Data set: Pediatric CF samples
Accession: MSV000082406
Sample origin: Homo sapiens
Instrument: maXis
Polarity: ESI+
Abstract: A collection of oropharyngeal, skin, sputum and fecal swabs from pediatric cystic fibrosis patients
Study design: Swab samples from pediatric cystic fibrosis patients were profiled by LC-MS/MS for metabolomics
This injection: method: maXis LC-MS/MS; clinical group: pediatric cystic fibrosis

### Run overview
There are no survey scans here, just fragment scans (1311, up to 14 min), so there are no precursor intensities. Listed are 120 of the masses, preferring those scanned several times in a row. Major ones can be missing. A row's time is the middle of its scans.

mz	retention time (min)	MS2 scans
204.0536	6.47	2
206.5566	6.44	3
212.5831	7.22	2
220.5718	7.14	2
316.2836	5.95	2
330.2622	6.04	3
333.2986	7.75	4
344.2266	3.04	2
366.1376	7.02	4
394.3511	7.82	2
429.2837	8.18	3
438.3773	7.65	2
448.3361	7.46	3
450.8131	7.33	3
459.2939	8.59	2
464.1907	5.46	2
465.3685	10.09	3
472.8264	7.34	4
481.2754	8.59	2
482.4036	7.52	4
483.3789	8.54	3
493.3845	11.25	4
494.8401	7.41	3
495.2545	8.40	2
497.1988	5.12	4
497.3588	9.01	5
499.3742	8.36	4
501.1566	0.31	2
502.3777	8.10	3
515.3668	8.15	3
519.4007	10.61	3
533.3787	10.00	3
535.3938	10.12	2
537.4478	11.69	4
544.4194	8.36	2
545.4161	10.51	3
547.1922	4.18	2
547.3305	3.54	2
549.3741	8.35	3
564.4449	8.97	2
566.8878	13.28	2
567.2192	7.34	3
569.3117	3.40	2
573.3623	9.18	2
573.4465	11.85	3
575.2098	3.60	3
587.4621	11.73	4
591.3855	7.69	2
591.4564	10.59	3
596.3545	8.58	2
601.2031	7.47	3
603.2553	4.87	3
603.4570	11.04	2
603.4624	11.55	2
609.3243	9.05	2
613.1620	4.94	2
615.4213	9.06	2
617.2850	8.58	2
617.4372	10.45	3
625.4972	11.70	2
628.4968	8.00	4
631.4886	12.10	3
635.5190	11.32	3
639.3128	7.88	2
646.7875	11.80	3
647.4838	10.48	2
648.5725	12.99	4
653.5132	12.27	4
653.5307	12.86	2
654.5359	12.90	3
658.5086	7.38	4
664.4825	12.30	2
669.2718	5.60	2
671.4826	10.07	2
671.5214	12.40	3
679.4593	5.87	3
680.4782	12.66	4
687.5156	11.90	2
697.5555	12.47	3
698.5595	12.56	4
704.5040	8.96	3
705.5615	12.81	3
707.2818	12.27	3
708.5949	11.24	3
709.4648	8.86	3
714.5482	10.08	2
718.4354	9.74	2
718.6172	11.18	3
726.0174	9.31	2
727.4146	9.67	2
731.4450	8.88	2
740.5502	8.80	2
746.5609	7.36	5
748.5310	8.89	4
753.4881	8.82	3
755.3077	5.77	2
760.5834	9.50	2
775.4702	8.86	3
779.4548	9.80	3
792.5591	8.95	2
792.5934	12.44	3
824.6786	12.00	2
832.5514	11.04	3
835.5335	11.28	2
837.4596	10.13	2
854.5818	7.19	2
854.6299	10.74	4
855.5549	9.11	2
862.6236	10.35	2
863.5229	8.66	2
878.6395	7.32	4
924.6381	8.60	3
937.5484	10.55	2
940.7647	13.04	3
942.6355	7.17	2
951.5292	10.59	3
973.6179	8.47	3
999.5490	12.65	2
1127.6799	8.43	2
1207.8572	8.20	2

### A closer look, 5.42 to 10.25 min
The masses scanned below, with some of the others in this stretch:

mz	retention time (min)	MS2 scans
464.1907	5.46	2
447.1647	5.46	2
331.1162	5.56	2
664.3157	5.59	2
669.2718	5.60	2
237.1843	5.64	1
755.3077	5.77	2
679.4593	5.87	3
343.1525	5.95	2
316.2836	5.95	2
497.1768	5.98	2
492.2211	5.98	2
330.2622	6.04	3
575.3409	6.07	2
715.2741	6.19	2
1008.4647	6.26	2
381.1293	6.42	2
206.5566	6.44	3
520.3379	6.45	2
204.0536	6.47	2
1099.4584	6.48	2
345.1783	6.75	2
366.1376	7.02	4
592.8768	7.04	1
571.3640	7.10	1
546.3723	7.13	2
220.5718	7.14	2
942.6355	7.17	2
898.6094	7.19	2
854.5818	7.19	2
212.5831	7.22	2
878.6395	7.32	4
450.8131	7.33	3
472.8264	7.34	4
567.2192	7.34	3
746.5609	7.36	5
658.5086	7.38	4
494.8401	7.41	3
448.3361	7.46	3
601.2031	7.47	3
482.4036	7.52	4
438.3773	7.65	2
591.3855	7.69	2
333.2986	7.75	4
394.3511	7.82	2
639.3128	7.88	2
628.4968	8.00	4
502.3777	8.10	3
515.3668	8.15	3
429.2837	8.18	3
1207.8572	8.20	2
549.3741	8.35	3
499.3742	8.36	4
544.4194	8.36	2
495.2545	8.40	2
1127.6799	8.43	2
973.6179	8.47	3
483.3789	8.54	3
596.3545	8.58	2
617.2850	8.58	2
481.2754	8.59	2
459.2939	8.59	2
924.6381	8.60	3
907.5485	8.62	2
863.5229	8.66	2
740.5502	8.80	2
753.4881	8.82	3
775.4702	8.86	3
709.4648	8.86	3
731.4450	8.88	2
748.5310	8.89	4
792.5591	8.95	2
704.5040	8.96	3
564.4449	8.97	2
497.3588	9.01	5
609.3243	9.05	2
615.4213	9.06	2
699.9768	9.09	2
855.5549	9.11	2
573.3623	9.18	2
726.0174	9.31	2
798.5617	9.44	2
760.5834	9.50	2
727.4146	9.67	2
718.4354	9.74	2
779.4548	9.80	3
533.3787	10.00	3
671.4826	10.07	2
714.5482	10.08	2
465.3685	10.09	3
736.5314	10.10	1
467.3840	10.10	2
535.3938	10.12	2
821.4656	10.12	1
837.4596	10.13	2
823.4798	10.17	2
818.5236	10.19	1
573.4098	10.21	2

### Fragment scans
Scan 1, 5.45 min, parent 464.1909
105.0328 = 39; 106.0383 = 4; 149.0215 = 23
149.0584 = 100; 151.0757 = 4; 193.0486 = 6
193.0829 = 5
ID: Likely formula C23H26O9 ([M+NH4]+, ion C23H30NO9+). Confidence 0.90. Likely class: Benzene and substituted derivatives.
Possible structures for C23H26O9 [M+NH4]+ (probability): O=C(OCCOCCOC(=O)c1ccccc1C(=O)OCCOCCO)c1ccccc1 (in silico): 0.08 | O=C(OCCOCCOCCOCCOC(=O)c1ccccc1C(=O)O)c1ccccc1 (in silico): 0.08 | something else: 0.84
Peaks: 105.0328 = C7H5O+ | 149.0584 = C9H9O2+ | 151.0757 = C9H11O2+ | 193.0486 = C10H9O4+

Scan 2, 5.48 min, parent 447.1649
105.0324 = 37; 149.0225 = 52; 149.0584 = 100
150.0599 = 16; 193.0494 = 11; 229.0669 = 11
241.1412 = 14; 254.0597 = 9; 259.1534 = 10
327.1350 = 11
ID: Comes out with scan 1, and the two masses fit one molecule, C23H26O9, as [M+NH4]+ there and [M+H]+ here. That would make the ion C23H27O9+.
Peaks: 105.0324 = C7H5O+ | 149.0225 = C8H5O3+ | 149.0584 = C9H9O2+ | 193.0494 = C10H9O4+

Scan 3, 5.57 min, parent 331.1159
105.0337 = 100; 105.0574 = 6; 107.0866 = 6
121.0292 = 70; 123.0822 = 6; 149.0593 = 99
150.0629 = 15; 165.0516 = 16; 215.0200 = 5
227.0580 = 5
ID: Likely formula C18H18O6 ([M+H]+, ion C18H19O6+). A better scan would help confirm this. Confidence 0.89.
Possible structures for C18H18O6 [M+H]+ (probability): O=C(OCCOCCOC(=O)c1ccc(O)cc1)c1ccccc1 (in silico): 0.12 | O=C(OCCOCCOC(=O)c1ccccc1O)c1ccccc1 (in silico): 0.03 | something else: 0.85
Peaks: 105.0337 = C7H5O+ | 149.0593 = C9H9O2+ (loss of C9H10O4)

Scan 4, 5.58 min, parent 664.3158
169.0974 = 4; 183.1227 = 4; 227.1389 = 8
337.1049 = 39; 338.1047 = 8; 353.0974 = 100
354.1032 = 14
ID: Tentative composition C30H50NO15+. Another ion of the same compound would help confirm this.

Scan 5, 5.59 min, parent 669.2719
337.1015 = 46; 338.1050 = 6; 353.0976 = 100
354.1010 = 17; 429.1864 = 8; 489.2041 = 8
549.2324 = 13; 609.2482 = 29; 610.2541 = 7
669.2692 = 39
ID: Tentative composition C30H46NaO15+. Confidence 0.69.
Peaks: 429.1864 = C22H30NaO7+ | 549.2324 = C28H37O11+ | 609.2482 = C28H42NaO13+ (loss of C2H4O2) | 669.2692 = C30H46NaO15+ precursor

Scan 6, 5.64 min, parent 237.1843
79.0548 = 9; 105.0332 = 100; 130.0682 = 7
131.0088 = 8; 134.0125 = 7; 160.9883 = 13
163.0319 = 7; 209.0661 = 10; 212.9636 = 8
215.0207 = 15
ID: Tentative composition C15H25O2+. Confidence 0.89.
Peaks: 79.0548 = C6H7+ (loss of C9H18O2) | 105.0332 = C7H5O+

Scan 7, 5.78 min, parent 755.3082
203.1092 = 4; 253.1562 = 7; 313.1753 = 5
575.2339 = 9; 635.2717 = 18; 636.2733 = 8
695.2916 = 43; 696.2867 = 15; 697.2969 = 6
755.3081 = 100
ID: Tentative composition C34H52NaO17+. A better scan would help confirm this. Confidence 0.89.
Peaks: 253.1562 = C16H22NaO+ | 313.1753 = C18H26NaO3+ | 575.2339 = C26H39O14+ (loss of C8H13NaO3) | 695.2916 = C34H47O15+ | 755.3081 = C34H52NaO17+ precursor

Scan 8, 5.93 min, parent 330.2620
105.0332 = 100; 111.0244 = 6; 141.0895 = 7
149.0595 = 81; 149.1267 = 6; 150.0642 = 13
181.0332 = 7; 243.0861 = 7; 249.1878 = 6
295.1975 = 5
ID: Tentative composition C18H36NO4+. Confidence 0.85.
Peaks: 105.0332 = C7H5O+ | 149.0595 = C9H9O2+

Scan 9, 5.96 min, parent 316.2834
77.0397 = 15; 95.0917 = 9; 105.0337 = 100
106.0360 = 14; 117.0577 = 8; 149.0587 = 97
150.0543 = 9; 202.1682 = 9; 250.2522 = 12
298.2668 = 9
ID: Tentative composition C18H38NO3+.

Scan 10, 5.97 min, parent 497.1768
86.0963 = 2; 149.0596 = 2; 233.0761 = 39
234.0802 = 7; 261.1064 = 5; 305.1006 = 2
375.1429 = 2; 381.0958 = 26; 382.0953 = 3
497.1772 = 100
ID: Tentative composition C25H30NaO9+. A better scan would help confirm this.

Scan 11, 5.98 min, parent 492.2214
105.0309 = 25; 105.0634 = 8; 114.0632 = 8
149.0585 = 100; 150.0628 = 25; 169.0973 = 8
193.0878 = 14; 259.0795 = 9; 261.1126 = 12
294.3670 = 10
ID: Likely formula C25H30O9 ([M+NH4]+, ion C25H34NO9+). A better scan would help confirm this. Confidence 0.89.
Peaks: 149.0585 = C9H9O2+ | 193.0878 = C14H11N+• | 259.0795 = C11H15O7+ | 261.1126 = C15H17O4+

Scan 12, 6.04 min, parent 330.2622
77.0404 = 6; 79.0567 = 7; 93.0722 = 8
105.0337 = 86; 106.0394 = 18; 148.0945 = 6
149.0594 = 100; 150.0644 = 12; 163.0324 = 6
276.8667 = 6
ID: Tentative composition C18H36NO4+. Confidence 0.85.
Peaks: 105.0337 = C7H5O+ | 149.0594 = C9H9O2+

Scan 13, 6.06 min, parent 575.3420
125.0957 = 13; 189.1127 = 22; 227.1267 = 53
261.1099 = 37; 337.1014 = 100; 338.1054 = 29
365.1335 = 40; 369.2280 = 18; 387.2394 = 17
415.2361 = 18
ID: Tentative composition C29H51O11+. A better scan would help confirm this. Much of the strong signal is not assigned to this ion.

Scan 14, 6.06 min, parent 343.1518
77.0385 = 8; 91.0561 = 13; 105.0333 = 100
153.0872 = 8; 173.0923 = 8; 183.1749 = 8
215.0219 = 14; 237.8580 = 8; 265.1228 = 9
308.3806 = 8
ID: [M+H]+ of C20H22O5; a weak lead is Di(propylene glycol) dibenzoate, CC(COCC(C)OC(=O)c1ccccc1)OC(=O)c1ccccc1 or something close to it. A better scan would help confirm this. Confidence 0.53.
Possible structures for C20H22O5 [M+H]+ (probability): Di(propylene glycol) dibenzoate, CC(COCC(C)OC(=O)c1ccccc1)OC(=O)c1ccccc1: 0.39 | 2-(2-benzoyloxypropoxy)propyl benzoate, CC(COC(=O)c1ccccc1)OCC(C)OC(=O)c1ccccc1: 0.08 | 3-(2-benzoyloxypropoxy)propyl benzoate, CC(COCCCOC(=O)c1ccccc1)OC(=O)c1ccccc1: 0.03 | 2-(1-benzoyloxypropan-2-yloxy)propyl benzoate, CC(COC(=O)c1ccccc1)OC(C)COC(=O)c1ccccc1: 0.03 | something else: 0.47
Peaks: 77.0385 = C6H5+ | 105.0333 = C7H5O+ | 265.1228 = C18H17O2+ (loss of C2H6O3)

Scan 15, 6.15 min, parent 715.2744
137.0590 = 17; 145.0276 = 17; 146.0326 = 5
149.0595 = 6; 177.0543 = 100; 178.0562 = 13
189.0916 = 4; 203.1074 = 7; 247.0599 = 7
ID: [M+H]+ of C40H42O12; best candidate, uncertain: COc1cc(C=CC(=O)OCC(Cc2ccc(O)c(OC)c2)C(COC(=O)C=Cc2ccc(O)c(OC)c2)Cc2ccc(O)c(OC)c2)ccc1O. Confidence 0.69. Likely class: Dibenzylbutane lignans.
Possible structures for C40H42O12 [M+H]+ (probability): COc1cc(C=CC(=O)OCC(Cc2ccc(O)c(OC)c2)C(COC(=O)C=Cc2ccc(O)c(OC)c2)Cc2ccc(O)c(OC)c2)ccc1O: 0.69 | COc1ccc(C=CC(=O)OCC(Cc2ccc(O)c(OC)c2)C(COC(=O)C=Cc2ccc(O)c(OC)c2)Cc2ccc(O)c(OC)c2)cc1O: 0.04 | something else: 0.27
Peaks: 137.0590 = C8H9O2+ | 145.0276 = C9H5O2+ | 149.0595 = C9H9O2+ | 177.0543 = C10H9O3+ | 247.0599 = C13H11O5+

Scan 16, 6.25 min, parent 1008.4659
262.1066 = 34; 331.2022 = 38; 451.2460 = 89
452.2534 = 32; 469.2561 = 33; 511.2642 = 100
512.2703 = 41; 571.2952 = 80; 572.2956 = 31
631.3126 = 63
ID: Tentative composition C46H74NO23+. Another ion of the same compound would help confirm this. Confidence 0.57.
Peaks: 262.1066 = C14H16NO4+ | 451.2460 = C28H35O5+ | 452.2534 = C28H36O5+• | 469.2561 = C28H37O6+ | 511.2642 = C37H35O2+ | 571.2952 = C25H47O14+

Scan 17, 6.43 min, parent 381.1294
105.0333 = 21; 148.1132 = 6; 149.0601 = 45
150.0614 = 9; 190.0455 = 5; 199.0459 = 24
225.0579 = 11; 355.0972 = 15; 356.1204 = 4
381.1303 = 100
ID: Likely Triethylene glycol dibenzoate, O=C(OCCOCCOCCOC(=O)c1ccccc1)c1ccccc1 (C20H22O6, [M+Na]+).

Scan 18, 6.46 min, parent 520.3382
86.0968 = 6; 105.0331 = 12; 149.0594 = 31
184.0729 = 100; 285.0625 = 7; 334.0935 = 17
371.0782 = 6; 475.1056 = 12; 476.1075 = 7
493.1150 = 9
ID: Likely formula C26H50NO7P ([M+H]+, ion C26H51NO7P+). Confidence 0.79. Likely class: Glycerophospholipids.
Peaks: 86.0968 = C5H12N+ | 105.0331 = C7H5O+ | 149.0594 = C9H9O2+ | 184.0729 = C5H15NO4P+

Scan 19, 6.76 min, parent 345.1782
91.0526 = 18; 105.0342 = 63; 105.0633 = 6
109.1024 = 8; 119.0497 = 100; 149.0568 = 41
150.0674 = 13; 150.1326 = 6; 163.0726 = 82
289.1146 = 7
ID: Tentative composition C15H31NaO5P+. Another ion of the same compound would help confirm this. Confidence 0.68.
Peaks: 105.0342 = C7H5O+ | 119.0497 = C8H7O+ | 150.0674 = C9H10O2+•

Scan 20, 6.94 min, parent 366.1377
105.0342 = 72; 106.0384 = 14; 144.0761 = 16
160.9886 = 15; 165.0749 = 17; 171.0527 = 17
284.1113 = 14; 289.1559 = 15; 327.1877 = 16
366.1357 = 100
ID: Fragments with one fitting formula: 144.0761 C5H10N3O2+.

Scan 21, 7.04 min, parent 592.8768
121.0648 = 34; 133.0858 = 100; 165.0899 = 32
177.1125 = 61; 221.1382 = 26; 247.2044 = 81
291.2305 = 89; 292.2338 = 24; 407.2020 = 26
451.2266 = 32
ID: Fragments with one fitting formula: 133.0858 C6H13O3+, 121.0648 C8H9O+.

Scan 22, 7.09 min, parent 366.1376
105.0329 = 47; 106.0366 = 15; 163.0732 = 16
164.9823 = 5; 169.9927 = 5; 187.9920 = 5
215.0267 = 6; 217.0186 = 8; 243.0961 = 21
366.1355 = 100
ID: Tentative composition C14H24NO10+. May be an in-source fragment. Confidence 0.56.
Peaks: 105.0329 = C7H5O+ | 169.9927 = C2H4NO8+ (loss of C12H20O2) | 366.1355 = C14H24NO10+ precursor

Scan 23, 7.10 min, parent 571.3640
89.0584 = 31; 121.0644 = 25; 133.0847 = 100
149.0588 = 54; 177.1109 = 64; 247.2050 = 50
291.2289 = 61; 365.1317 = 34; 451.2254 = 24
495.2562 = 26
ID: Fragments with one fitting formula: 121.0644 C8H9O+.

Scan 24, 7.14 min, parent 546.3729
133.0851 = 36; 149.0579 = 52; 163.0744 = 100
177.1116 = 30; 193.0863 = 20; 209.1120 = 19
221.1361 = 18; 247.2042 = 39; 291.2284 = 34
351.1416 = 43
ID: Unknown.

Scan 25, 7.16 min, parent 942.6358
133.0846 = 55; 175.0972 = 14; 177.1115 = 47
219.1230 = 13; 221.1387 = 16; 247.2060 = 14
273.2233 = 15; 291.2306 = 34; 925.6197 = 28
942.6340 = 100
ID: Tentative composition C47H92NO17+. Confidence 0.51.
Possible structures for C47H88O17 [M+NH4]+ (probability): CCCCCCCCCc1ccc(OCCOCCOCCOCCOCCOCCOCCOCCOCCOCCOCCOCCOCCOCCOCCOCCO)cc1: 0.37 | something else: 0.63
Peaks: 133.0846 = C6H13O3+ | 177.1115 = C8H17O4+ | 219.1230 = C10H19O5+ | 221.1387 = C10H21O5+ | 247.2060 = C17H27O+ | 291.2306 = C19H31O2+ | 942.6340 = C47H92NO17+ precursor

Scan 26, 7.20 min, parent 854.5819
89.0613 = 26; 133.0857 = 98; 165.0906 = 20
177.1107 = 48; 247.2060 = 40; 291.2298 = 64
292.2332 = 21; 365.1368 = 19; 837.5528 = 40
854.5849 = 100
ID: Tentative composition C43H84NO15+. A better scan would help confirm this. Confidence 0.74.
Possible structures for C43H80O15 [M+NH4]+ (probability): CCCCCCCCCc1ccc(OCCOCCOCCOCCOCCOCCOCCOCCOCCOCCOCCOCCOCCOCCO)cc1: 0.13 | something else: 0.87
Peaks: 133.0857 = C6H13O3+ | 165.0906 = C10H13O2+ | 177.1107 = C8H17O4+ | 247.2060 = C17H27O+ | 291.2298 = C19H31O2+ | 365.1368 = C22H21O5+ | 837.5528 = C43H81O15+ (loss of NH3) | 854.5849 = C43H84NO15+ precursor

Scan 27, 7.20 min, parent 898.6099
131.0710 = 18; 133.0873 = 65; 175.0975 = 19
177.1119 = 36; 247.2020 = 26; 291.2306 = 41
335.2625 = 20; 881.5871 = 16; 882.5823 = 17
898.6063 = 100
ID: Tentative composition C45H88NO16+. A better scan would help confirm this.

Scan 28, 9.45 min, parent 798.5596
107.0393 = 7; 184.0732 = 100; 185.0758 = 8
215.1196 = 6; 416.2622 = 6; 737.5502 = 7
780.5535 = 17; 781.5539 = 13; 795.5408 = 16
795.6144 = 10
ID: Probably PC 36:4;O, C44H80NO9P, as [M+H]+. Confidence 0.74.
Peaks: 184.0732 = C5H15NO4P+ | 780.5535 = C44H79NO8P+ (loss of H2O)

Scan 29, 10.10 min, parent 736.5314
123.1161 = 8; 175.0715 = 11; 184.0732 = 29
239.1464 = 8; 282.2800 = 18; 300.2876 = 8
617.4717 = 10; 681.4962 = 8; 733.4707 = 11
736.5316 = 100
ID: Fragments with one fitting formula: 123.1161 C9H15+.

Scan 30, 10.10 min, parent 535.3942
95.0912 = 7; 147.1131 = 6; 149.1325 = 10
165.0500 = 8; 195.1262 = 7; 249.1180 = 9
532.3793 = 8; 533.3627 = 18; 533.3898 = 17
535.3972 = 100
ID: Fragments with one fitting formula: 149.1325 C11H17+.

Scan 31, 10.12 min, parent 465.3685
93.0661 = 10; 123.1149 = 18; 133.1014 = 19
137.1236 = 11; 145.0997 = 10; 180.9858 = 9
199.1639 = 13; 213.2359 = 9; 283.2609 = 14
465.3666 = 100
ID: Tentative composition C30H50NaO2+.

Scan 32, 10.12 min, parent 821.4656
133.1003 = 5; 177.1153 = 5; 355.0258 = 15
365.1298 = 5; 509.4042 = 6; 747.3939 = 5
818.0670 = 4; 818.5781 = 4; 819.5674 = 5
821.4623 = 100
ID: Tentative composition C42H70NaO14+. A better scan would help confirm this.

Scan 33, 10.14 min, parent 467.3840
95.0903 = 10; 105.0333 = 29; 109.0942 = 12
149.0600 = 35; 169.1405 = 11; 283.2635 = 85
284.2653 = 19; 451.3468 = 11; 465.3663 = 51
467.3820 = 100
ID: Tentative composition C30H52NaO2+. A better scan would help confirm this. Confidence 0.78.
Peaks: 105.0333 = C7H5O+ | 149.0600 = C9H9O2+ | 283.2635 = C18H35O2+ (loss of C12H17Na) | 467.3820 = C30H52NaO2+ precursor

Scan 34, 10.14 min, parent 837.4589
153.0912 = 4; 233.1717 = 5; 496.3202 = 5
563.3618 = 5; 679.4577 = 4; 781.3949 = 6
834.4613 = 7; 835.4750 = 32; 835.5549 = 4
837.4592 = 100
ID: Mass differences fit C4H8 to 781.3949. Fragments with one fitting formula: 153.0912 C9H13O2+.

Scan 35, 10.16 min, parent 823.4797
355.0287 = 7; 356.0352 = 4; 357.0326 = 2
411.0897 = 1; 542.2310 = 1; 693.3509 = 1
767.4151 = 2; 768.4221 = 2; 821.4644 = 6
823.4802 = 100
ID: Tentative composition C42H72NaO14+. A better scan would help confirm this. Confidence 0.85.
Peaks: 355.0287 = C14H11O11+ | 542.2310 = C24H39NaO12+• | 767.4151 = C38H64NaO14+ (loss of C4H8) | 768.4221 = C38H65NaO14+• | 823.4802 = C42H72NaO14+ precursor

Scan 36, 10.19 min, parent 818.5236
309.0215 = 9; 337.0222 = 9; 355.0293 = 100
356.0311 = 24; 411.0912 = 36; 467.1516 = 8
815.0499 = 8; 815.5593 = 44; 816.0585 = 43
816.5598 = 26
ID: Tentative composition C42H76NO14+.

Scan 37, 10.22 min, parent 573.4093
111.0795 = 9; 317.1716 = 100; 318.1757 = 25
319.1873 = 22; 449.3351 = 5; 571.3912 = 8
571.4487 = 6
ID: Tentative composition C33H58NaO6+. A better scan would help confirm this. Confidence 0.79.
Peaks: 111.0795 = C7H11O+ | 317.1716 = C17H26NaO4+ | 319.1873 = C17H28NaO4+

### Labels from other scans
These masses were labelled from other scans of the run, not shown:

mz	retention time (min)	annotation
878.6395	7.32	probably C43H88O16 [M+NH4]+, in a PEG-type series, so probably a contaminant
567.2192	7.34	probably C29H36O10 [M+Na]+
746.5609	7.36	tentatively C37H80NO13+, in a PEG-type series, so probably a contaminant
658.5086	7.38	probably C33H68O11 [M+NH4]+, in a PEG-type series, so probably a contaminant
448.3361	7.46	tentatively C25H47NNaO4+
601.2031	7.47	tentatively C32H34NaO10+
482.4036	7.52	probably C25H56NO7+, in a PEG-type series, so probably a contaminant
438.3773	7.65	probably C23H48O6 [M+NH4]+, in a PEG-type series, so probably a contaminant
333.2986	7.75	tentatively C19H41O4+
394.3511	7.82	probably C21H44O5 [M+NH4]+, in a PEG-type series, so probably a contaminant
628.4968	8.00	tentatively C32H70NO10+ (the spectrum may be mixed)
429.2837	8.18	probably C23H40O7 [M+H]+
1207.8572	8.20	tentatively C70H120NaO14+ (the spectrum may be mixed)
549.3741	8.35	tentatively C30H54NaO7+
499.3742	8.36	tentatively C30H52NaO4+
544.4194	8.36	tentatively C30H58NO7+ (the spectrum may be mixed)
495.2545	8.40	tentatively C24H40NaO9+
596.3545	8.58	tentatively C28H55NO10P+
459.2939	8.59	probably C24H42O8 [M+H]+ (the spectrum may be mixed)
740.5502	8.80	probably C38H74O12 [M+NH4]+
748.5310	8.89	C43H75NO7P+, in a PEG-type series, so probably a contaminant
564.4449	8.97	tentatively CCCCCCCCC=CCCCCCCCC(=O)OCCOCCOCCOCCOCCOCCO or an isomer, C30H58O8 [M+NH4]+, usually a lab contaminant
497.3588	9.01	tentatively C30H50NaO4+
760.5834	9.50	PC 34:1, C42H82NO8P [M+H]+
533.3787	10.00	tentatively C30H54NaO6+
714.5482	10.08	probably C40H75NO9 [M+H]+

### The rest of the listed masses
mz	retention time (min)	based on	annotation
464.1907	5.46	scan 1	probably C23H26O9 [M+NH4]+
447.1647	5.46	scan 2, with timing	probably [M+H]+ of the molecule that gives 464.1907 (C23H26O9)
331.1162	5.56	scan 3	probably C18H18O6 [M+H]+
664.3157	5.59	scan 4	tentatively C30H50NO15+
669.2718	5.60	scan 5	tentatively C30H46NaO15+
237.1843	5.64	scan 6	tentatively C15H25O2+
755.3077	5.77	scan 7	tentatively C34H52NaO17+
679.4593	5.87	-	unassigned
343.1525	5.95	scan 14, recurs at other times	tentatively Di(propylene glycol) dibenzoate or an isomer, C20H22O5 [M+H]+, usually a lab contaminant (perhaps background, or a peak's tail)
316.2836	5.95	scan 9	tentatively C18H38NO3+
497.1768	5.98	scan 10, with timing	probably [M+Na]+ of the molecule that gives 492.2211 (C25H30O9)
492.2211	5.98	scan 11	probably C25H30O9 [M+NH4]+
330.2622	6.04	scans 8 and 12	tentatively C18H36NO4+
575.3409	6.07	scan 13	tentatively C29H51O11+ (the spectrum may be mixed)
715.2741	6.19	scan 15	tentatively COc1cc(C=CC(=O)OCC(Cc2ccc(O)c(OC)c2)C(COC(=O)C=Cc2ccc(O)c(OC)c2)Cc2ccc(O)c(OC)c2)ccc1O, C40H42O12 [M+H]+
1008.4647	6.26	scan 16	tentatively C46H74NO23+
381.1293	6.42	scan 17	likely Triethylene glycol dibenzoate, C20H22O6 [M+Na]+, usually a lab contaminant
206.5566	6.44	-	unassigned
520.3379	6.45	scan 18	probably C26H50NO7P [M+H]+
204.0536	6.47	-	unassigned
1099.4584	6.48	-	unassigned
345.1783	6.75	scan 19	tentatively C15H31NaO5P+
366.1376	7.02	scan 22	tentatively C14H24NO10+
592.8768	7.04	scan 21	unassigned
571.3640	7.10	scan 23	unassigned
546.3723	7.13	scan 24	unassigned
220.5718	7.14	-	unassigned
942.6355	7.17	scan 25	tentatively C47H92NO17+
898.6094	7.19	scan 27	tentatively C45H88NO16+
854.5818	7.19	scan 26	tentatively C43H84NO15+
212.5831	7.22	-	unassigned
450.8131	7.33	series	probably a PEG-type polymer or detergent, one of a series 44.026 Da apart in neutral mass
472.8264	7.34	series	probably a PEG-type polymer or detergent, one of a series 44.026 Da apart in neutral mass
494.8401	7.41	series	probably a PEG-type polymer or detergent, one of a series 44.026 Da apart in neutral mass
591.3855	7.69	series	probably a PEG-type polymer or detergent, one of a series 44.026 Da apart in neutral mass
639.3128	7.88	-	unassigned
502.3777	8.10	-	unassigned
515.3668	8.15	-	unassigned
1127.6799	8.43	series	probably a PEG-type polymer or detergent, one of a series 44.026 Da apart in neutral mass
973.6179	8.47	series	probably a PEG-type polymer or detergent, one of a series 44.026 Da apart in neutral mass
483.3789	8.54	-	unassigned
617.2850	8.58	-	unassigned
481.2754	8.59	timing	probably [M+Na]+ of the molecule that gives 459.2939 (C24H42O8)
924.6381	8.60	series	probably a PEG-type polymer or detergent, one of a series 44.026 Da apart in neutral mass
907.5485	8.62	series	probably a PEG-type polymer or detergent, one of a series 44.026 Da apart in neutral mass
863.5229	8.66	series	probably a PEG-type polymer or detergent, one of a series 44.026 Da apart in neutral mass
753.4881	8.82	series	probably a PEG-type polymer or detergent, one of a series 44.026 Da apart in neutral mass
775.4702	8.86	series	probably a PEG-type polymer or detergent, one of a series 44.026 Da apart in neutral mass
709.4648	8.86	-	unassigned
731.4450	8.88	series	probably a PEG-type polymer or detergent, one of a series 44.026 Da apart in neutral mass
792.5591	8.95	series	probably a PEG-type polymer or detergent, one of a series 44.026 Da apart in neutral mass
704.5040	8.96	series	probably a PEG-type polymer or detergent, one of a series 44.026 Da apart in neutral mass
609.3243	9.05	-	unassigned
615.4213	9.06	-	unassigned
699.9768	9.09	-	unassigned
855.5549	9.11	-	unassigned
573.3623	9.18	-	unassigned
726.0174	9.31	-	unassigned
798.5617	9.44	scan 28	likely PC 36:4;O, C44H80NO9P [M+H]+
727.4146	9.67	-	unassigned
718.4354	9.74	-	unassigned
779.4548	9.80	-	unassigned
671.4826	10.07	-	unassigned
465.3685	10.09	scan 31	tentatively C30H50NaO2+
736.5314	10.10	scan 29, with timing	probably [M+Na]+ of the molecule that gives 714.5482 (C40H75NO9)
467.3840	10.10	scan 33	tentatively C30H52NaO2+
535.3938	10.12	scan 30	unassigned
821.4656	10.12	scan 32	tentatively C42H70NaO14+
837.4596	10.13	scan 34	unassigned
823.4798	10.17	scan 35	tentatively C42H72NaO14+
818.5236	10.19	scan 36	tentatively C42H76NO14+
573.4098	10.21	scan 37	tentatively C33H58NaO6+

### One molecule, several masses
- At 5.46 min, 2 masses probably come from one molecule, C23H26O9: 464.1907 [M+NH4]+ and 447.1647 [M+H]+.
- At 5.98 min, 2 masses probably come from one molecule, C25H30O9: 492.2211 [M+NH4]+ and 497.1768 [M+Na]+.
- At 8.59 min, 2 masses probably come from one molecule, C24H42O8: 459.2939 [M+H]+ and 481.2754 [M+Na]+.
- At 10.08 min, 2 masses probably come from one molecule, C40H75NO9: 714.5482 [M+H]+ and 736.5314 [M+Na]+.